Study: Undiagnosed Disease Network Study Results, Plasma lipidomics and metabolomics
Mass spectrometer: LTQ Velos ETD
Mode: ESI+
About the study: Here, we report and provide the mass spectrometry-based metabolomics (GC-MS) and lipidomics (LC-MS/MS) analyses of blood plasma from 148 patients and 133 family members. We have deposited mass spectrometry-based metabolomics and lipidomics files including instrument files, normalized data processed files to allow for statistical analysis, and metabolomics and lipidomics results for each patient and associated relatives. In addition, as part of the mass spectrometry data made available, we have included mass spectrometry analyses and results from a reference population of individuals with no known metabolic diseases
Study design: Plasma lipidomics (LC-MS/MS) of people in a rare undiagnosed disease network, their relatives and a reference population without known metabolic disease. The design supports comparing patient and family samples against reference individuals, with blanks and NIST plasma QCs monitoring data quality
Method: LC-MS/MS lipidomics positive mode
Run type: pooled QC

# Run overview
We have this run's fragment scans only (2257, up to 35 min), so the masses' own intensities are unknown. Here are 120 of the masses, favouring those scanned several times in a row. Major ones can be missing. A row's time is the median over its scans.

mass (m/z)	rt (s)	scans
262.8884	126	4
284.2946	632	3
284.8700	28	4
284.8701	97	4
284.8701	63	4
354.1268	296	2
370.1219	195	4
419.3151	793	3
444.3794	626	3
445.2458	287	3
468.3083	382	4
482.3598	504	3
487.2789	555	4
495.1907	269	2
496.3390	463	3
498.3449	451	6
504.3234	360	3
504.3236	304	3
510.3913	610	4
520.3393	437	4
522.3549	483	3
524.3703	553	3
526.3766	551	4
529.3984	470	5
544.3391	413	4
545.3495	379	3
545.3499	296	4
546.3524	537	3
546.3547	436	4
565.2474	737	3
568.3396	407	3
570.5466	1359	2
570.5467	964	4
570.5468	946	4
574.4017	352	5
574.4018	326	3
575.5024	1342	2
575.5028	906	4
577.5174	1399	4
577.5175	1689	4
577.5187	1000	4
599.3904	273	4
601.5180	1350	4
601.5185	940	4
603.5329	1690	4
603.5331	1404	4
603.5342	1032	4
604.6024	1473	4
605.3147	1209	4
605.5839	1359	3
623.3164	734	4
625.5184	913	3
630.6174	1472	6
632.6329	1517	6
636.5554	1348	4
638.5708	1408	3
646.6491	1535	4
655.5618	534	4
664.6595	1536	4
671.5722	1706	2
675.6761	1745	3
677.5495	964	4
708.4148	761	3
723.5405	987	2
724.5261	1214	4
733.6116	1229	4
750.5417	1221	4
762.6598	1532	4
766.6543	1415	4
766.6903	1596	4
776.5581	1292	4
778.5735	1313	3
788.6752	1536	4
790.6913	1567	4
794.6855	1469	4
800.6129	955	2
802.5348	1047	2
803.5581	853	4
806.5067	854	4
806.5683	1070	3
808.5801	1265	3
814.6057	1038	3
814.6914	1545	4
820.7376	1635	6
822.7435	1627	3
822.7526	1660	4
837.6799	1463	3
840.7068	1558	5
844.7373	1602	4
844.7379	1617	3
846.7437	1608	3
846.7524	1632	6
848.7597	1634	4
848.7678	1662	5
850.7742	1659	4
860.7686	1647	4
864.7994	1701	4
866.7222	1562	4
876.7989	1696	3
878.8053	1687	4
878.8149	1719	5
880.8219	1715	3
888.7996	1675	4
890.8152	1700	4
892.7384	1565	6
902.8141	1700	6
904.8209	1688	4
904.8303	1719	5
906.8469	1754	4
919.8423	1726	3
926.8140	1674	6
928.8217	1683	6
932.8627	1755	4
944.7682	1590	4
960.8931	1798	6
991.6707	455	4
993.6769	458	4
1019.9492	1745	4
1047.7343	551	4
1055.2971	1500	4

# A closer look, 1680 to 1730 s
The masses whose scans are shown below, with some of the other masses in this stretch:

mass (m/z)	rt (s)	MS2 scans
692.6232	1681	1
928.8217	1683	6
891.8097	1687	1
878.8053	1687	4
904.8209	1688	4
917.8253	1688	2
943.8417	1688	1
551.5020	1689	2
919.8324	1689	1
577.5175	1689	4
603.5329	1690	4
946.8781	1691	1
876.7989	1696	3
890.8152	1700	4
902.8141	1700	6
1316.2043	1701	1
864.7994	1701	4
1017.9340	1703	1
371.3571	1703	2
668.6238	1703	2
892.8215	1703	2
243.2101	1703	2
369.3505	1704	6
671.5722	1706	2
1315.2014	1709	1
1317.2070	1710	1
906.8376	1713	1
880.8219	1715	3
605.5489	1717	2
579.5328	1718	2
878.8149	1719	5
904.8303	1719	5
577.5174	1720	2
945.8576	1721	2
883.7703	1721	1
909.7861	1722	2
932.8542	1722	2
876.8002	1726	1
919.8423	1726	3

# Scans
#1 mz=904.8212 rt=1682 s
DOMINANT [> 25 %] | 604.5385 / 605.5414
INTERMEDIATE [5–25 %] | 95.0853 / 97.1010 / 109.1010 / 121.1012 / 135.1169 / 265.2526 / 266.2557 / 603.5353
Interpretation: Ion formula C57H108NO6+; adduct and structure open. What was isolated is the M+2 isotope of that ion.

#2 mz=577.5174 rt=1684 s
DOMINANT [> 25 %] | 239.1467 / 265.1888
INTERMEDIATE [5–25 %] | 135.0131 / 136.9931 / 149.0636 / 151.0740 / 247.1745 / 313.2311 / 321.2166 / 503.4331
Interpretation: Ion formula C37H69O4+; adduct and structure open. A better scan would help confirm this. Much of the strong signal is not assigned to this ion.

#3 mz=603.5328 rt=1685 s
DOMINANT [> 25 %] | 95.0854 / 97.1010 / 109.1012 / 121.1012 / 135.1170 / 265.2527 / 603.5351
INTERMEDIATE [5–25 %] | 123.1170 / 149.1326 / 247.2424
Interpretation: Ion formula C39H71O4+; adduct and structure open. Estimated probability 1.00. Class: Glycerolipids.
Peak formulas, by exact mass:
  95.0854 C7H11+
  97.1010 C7H13+
  109.1012 C8H13+
  121.1012 C9H13+
  123.1170 C9H15+
  135.1170 C10H15+
  149.1326 C11H17+
  247.2424 C18H31+
  265.2527 C18H33O+
  603.5351 C39H71O4+ precursor

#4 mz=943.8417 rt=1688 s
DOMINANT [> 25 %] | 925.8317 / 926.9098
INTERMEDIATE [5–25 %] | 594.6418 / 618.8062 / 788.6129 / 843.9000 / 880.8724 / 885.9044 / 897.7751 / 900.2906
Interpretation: Best ion formula, uncertain: C59H111N2O6+. This ion alone may not settle the call. Estimated probability 0.77.
Peak formulas, by exact mass:
  925.8317 C59H109N2O5+ (H2O lost)

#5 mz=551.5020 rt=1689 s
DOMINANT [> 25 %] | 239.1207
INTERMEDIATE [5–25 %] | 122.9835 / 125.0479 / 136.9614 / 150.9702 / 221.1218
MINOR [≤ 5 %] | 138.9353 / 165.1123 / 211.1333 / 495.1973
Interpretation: Ion formula C35H67O4+; adduct and structure open. A better scan would help confirm this. Much of the strong signal is not assigned to this ion.

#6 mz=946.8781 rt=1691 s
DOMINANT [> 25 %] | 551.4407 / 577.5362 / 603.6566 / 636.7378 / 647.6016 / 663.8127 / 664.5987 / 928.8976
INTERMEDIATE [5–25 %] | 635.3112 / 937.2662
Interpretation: Best ion formula, uncertain: C60H116NO6+.

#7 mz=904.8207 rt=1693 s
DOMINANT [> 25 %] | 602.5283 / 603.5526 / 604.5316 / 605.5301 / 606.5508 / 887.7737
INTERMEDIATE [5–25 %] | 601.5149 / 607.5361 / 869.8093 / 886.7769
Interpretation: Best ion formula, uncertain: C57H108NO6+. What was isolated is the M+2 isotope of that ion.

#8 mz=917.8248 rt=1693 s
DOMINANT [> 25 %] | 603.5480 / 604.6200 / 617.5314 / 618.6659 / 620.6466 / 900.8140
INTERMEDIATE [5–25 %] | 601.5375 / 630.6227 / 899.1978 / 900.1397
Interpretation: Best ion formula, uncertain: C57H109N2O6+. This ion alone may not settle the call.

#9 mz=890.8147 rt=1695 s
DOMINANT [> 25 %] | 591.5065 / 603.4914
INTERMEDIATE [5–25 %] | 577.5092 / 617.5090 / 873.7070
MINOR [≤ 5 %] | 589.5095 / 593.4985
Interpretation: Ion formula C56H108NO6+; adduct and structure open. Much of the strong signal is not assigned to this ion.

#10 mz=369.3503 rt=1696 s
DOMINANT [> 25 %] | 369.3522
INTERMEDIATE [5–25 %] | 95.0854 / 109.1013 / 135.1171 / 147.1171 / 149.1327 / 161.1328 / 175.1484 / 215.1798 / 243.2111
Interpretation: Ion formula C27H45+; adduct and structure open. Estimated probability 1.00. Class: Steroids and steroid derivatives.
Peak formulas, by exact mass:
  95.0854 C7H11+
  109.1013 C8H13+
  135.1171 C10H15+
  147.1171 C11H15+
  149.1327 C11H17+
  161.1328 C12H17+
  175.1484 C13H19+
  215.1798 C16H23+
  243.2111 C18H27+
  369.3522 C27H45+ precursor

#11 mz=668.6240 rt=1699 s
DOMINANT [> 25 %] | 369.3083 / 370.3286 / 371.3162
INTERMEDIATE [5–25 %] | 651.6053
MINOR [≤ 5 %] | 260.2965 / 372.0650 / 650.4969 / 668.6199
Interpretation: Best ion formula, uncertain: C45H80NO2+. What was isolated is the M+2 isotope of that ion.

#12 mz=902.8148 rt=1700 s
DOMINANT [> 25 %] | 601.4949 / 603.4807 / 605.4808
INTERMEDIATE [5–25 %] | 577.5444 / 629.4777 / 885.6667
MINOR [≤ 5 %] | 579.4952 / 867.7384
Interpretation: Ion formula C57H108NO6+; adduct and structure open. A better scan would help confirm this.

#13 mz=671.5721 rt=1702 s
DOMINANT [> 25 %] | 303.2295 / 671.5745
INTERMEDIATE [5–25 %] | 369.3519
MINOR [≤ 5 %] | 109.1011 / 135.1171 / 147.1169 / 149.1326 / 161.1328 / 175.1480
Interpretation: Tentative: CE 18:2 (C45H76O2, [M+Na]+). Class: cholesteryl ester.
Peak formulas, by exact mass:
  161.1328 C12H17+
  303.2295 C18H32NaO2+
  369.3519 C27H45+
  671.5745 C45H76NaO2+ precursor

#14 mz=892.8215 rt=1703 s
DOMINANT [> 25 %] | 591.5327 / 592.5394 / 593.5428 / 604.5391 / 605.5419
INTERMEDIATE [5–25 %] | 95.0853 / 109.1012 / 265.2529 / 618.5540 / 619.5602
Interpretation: Best ion formula, uncertain: C56H108NO6+. What was isolated is the M+2 isotope of that ion.

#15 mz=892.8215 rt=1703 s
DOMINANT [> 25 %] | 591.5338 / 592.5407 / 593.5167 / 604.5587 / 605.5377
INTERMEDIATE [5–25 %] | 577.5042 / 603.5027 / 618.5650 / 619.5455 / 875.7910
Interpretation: Best ion formula, uncertain: C56H108NO6+. What was isolated is the M+2 isotope of that ion.

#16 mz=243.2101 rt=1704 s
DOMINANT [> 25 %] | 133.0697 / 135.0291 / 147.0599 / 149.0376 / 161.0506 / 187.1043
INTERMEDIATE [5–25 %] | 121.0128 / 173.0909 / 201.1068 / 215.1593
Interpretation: Ion formula C18H27+; adduct and structure open. A better scan would help confirm this. Much of the strong signal is not assigned to this ion.

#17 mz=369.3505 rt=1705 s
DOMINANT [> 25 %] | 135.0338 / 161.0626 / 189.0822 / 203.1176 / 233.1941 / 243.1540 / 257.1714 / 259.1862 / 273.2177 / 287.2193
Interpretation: Best ion formula, uncertain: C27H45+. A better scan would help confirm this. Much of the strong signal is not assigned to this ion.

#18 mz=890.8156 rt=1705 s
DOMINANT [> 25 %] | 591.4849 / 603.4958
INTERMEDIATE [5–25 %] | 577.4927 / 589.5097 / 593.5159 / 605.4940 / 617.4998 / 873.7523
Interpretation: Best ion formula, uncertain: C56H108NO6+. Estimated probability 0.59.
Peak formulas, by exact mass:
  591.4849 C36H65NO5+•
  593.5159 C37H69O5+

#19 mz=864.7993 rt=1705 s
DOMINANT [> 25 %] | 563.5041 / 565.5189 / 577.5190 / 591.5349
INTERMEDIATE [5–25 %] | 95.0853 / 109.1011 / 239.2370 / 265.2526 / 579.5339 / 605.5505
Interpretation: triacylglycerol; TG 51:1; C54H102O6; [M+NH4]+.
Peak formulas, by exact mass:
  95.0853 C7H11+
  109.1011 C8H13+
  239.2370 C16H31O+
  265.2526 C18H33O+
  563.5041 C36H67O4+
  565.5189 C36H69O4+
  577.5190 C37H69O4+
  579.5339 C37H71O4+
  591.5349 C38H71O4+
  605.5505 C39H73O4+

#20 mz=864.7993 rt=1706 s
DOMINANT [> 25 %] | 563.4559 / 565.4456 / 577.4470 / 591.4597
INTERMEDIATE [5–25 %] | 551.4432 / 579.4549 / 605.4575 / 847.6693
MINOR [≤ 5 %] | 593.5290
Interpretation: Best ion formula, uncertain: C54H106NO6+. A better scan would help confirm this. Much of the strong signal is not assigned to this ion.

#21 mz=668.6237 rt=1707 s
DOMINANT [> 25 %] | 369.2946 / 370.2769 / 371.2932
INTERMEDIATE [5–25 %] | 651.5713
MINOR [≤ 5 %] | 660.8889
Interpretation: Best ion formula, uncertain: C45H80NO2+. What was isolated is the M+2 isotope of that ion.

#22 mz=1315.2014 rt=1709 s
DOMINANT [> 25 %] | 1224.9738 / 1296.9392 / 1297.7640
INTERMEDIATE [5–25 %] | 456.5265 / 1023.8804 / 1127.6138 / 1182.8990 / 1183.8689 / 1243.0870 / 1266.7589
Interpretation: Ion formula C90H156NO4+; adduct and structure open. This ion alone may not settle the call. Much of the strong signal is not assigned to this ion.

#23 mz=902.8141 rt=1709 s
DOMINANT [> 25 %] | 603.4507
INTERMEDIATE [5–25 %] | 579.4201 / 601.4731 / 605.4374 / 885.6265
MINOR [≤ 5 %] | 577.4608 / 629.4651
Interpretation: Ion formula C57H108NO6+; adduct and structure open. A better scan would help confirm this. Much of the strong signal is not assigned to this ion.

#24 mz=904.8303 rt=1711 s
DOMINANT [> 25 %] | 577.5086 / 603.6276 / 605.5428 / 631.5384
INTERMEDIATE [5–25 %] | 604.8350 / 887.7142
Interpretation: Best ion formula, uncertain: C57H110NO6+.

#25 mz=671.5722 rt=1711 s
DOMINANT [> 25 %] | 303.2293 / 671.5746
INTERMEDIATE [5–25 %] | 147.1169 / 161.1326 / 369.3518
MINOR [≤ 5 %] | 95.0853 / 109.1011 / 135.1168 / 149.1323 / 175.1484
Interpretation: A weak lead: CE 18:2, C45H76O2, [M+Na]+. Estimated probability 0.58.
Peak formulas, by exact mass:
  135.1168 C10H15+
  147.1169 C11H15+
  149.1323 C11H17+
  161.1326 C12H17+
  303.2293 C18H32NaO2+
  369.3518 C27H45+
  671.5746 C45H76NaO2+ precursor

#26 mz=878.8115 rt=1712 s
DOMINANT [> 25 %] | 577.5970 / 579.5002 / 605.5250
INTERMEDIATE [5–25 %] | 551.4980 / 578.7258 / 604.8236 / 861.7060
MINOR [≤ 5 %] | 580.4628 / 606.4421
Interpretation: Ion formula C55H108NO6+; adduct and structure open. A better scan would help confirm this.

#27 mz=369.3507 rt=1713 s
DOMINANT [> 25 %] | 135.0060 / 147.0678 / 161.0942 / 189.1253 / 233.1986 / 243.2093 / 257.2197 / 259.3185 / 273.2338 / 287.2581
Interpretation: Ion formula C27H45+; adduct and structure open. A better scan would help confirm this. Much of the strong signal is not assigned to this ion.

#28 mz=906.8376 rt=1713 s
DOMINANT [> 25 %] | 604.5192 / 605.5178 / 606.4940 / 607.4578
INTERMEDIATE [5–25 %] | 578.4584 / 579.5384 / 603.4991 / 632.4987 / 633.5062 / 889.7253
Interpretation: Best ion formula, uncertain: C57H110NO6+. What was isolated is the M+2 isotope of that ion.

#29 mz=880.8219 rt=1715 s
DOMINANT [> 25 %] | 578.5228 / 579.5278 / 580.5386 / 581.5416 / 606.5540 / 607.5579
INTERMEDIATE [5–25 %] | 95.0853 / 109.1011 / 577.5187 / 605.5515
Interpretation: Ion formula C55H108NO6+; adduct and structure open. What was isolated is the M+2 isotope of that ion.

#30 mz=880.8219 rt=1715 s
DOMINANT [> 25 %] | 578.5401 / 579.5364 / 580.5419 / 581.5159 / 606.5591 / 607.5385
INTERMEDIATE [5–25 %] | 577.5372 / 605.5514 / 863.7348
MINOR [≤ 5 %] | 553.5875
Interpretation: Best ion formula, uncertain: C55H108NO6+.

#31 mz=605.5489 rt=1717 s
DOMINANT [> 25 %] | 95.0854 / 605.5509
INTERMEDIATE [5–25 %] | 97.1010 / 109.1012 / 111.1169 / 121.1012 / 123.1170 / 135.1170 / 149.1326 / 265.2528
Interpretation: Ion formula C39H73O4+; adduct and structure open. Estimated probability 1.00.
Peak formulas, by exact mass:
  95.0854 C7H11+
  97.1010 C7H13+
  109.1012 C8H13+
  111.1169 C8H15+
  121.1012 C9H13+
  123.1170 C9H15+
  135.1170 C10H15+
  149.1326 C11H17+
  265.2528 C18H33O+
  605.5509 C39H73O4+ precursor

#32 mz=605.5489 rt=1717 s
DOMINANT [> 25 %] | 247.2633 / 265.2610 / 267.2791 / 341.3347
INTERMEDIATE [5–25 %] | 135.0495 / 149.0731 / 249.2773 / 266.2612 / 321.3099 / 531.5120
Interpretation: Ion formula C39H73O4+; adduct and structure open. A better scan would help confirm this. Much of the strong signal is not assigned to this ion.

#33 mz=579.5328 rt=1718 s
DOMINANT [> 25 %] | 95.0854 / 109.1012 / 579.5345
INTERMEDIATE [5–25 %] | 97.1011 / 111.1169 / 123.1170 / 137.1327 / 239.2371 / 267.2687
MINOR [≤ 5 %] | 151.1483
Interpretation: Best ion formula, uncertain: C37H71O4+.
Peak formulas, by exact mass:
  95.0854 C7H11+
  97.1011 C7H13+
  109.1012 C8H13+
  111.1169 C8H15+
  123.1170 C9H15+
  137.1327 C10H17+
  151.1483 C11H19+
  239.2371 C16H31O+
  267.2687 C18H35O+
  579.5345 C37H71O4+ precursor

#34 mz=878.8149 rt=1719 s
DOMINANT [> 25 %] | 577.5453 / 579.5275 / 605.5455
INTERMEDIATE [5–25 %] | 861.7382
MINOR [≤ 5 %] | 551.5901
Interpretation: Ion formula C55H108NO6+; adduct and structure open. A better scan would help confirm this.

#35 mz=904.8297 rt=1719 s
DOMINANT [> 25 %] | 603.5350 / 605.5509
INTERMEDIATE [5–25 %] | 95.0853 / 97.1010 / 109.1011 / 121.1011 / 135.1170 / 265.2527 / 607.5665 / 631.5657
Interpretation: [M+NH4]+ of TG 54:2, C57H106O6 (rule-based lipid annotation).
Peak formulas, by exact mass:
  95.0853 C7H11+
  97.1010 C7H13+
  109.1011 C8H13+
  121.1011 C9H13+
  135.1170 C10H15+
  265.2527 C18H33O+
  603.5350 C39H71O4+
  605.5509 C39H73O4+
  607.5665 C39H75O4+
  631.5657 C41H75O4+

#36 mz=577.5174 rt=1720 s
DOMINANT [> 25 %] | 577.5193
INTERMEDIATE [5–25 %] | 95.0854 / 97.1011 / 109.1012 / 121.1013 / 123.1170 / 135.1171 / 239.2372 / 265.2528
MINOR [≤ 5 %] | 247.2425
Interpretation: Ion formula C37H69O4+; adduct and structure open. Estimated probability 1.00. Class: Glycerolipids.
Peak formulas, by exact mass:
  95.0854 C7H11+
  97.1011 C7H13+
  109.1012 C8H13+
  121.1013 C9H13+
  123.1170 C9H15+
  135.1171 C10H15+
  239.2372 C16H31O+
  247.2425 C18H31+
  265.2528 C18H33O+
  577.5193 C37H69O4+ precursor

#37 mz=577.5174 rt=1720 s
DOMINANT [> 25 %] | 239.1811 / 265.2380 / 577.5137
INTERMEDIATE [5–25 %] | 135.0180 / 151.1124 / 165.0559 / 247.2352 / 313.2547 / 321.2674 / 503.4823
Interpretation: Ion formula C37H69O4+; adduct and structure open. A better scan would help confirm this. Much of the strong signal is not assigned to this ion.

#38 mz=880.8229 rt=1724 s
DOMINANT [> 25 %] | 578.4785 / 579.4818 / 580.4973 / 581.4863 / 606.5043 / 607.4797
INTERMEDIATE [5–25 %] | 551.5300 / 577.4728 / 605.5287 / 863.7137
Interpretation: Best ion formula, uncertain: C55H108NO6+. What was isolated is the M+2 isotope of that ion.

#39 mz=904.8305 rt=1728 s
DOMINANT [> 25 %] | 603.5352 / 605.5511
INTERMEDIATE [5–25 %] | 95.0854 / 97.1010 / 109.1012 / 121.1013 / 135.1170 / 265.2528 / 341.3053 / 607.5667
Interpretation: Lipid: TG 54:2 (C57H106O6, [M+NH4]+).
Peak formulas, by exact mass:
  95.0854 C7H11+
  97.1010 C7H13+
  109.1012 C8H13+
  121.1013 C9H13+
  135.1170 C10H15+
  265.2528 C18H33O+
  341.3053 C21H41O3+
  603.5352 C39H71O4+
  605.5511 C39H73O4+
  607.5667 C39H75O4+

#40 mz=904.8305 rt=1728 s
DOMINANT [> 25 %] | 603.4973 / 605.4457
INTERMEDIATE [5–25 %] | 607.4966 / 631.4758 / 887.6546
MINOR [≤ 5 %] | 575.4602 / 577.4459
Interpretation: Best ion formula, uncertain: C57H110NO6+. Much of the strong signal is not assigned to this ion.

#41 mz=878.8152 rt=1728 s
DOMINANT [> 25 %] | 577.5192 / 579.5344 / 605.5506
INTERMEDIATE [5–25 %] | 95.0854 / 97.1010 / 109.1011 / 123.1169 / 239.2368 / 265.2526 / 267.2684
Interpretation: triacylglycerol; TG 52:1; C55H104O6; [M+NH4]+.
Peak formulas, by exact mass:
  95.0854 C7H11+
  97.1010 C7H13+
  109.1011 C8H13+
  123.1169 C9H15+
  239.2368 C16H31O+
  265.2526 C18H33O+
  267.2684 C18H35O+
  577.5192 C37H69O4+
  579.5344 C37H71O4+
  605.5506 C39H73O4+

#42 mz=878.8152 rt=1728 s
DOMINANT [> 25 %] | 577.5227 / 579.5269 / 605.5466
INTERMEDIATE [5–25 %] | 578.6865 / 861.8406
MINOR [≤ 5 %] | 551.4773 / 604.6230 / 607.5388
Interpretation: Ion formula C55H108NO6+; adduct and structure open. A better scan would help confirm this.

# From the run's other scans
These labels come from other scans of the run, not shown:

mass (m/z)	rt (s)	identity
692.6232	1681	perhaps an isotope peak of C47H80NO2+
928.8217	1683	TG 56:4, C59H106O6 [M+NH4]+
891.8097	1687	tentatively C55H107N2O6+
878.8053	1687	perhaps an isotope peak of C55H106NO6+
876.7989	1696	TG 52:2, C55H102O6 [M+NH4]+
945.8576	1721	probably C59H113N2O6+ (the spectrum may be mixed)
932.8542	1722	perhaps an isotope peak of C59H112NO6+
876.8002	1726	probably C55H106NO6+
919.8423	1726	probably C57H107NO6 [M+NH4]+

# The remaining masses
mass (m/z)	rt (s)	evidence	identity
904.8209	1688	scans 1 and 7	perhaps an isotope peak of C57H108NO6+
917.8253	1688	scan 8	tentatively C57H109N2O6+
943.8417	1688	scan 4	tentatively C59H111N2O6+
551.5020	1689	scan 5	probably C35H67O4+ (the spectrum may be mixed)
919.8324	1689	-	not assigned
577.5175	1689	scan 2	probably C37H69O4+ (the spectrum may be mixed)
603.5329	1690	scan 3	C39H71O4+
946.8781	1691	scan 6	tentatively C60H116NO6+
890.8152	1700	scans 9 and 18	probably C56H108NO6+ (the spectrum may be mixed)
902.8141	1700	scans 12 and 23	probably C57H108NO6+
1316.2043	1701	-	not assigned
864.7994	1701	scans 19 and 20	TG 51:1, C54H102O6 [M+NH4]+
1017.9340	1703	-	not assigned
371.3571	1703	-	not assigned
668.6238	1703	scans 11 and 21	perhaps an isotope peak of C45H80NO2+
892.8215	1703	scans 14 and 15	perhaps an isotope peak of C56H108NO6+
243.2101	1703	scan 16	probably C18H27+ (the spectrum may be mixed)
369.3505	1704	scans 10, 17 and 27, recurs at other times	C27H45+ (perhaps background, or a peak's tail)
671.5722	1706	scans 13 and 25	tentatively CE 18:2 or an isomer, C45H76O2 [M+Na]+
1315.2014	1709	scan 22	probably C90H156NO4+ (the spectrum may be mixed)
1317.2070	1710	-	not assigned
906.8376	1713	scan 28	perhaps an isotope peak of C57H110NO6+
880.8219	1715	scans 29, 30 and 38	perhaps an isotope peak of C55H108NO6+
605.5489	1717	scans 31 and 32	C39H73O4+
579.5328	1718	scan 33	tentatively C37H71O4+
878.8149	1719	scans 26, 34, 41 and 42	TG 52:1, C55H104O6 [M+NH4]+
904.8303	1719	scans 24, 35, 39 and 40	TG 54:2, C57H106O6 [M+NH4]+
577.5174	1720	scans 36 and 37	C37H69O4+
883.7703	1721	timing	probably [M+Na]+ of the molecule that gives 878.8149 (TG 52:1)
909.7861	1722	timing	probably [M+Na]+ of the molecule that gives 904.8303 (TG 54:2)

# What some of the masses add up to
- At 1719 s, 2 masses probably come from one molecule, TG 52:1 (C55H104O6): 878.8149 [M+NH4]+ and 883.7703 [M+Na]+.
- At 1719 s, 2 masses probably come from one molecule, TG 54:2 (C57H106O6): 904.8303 [M+NH4]+ and 909.7861 [M+Na]+.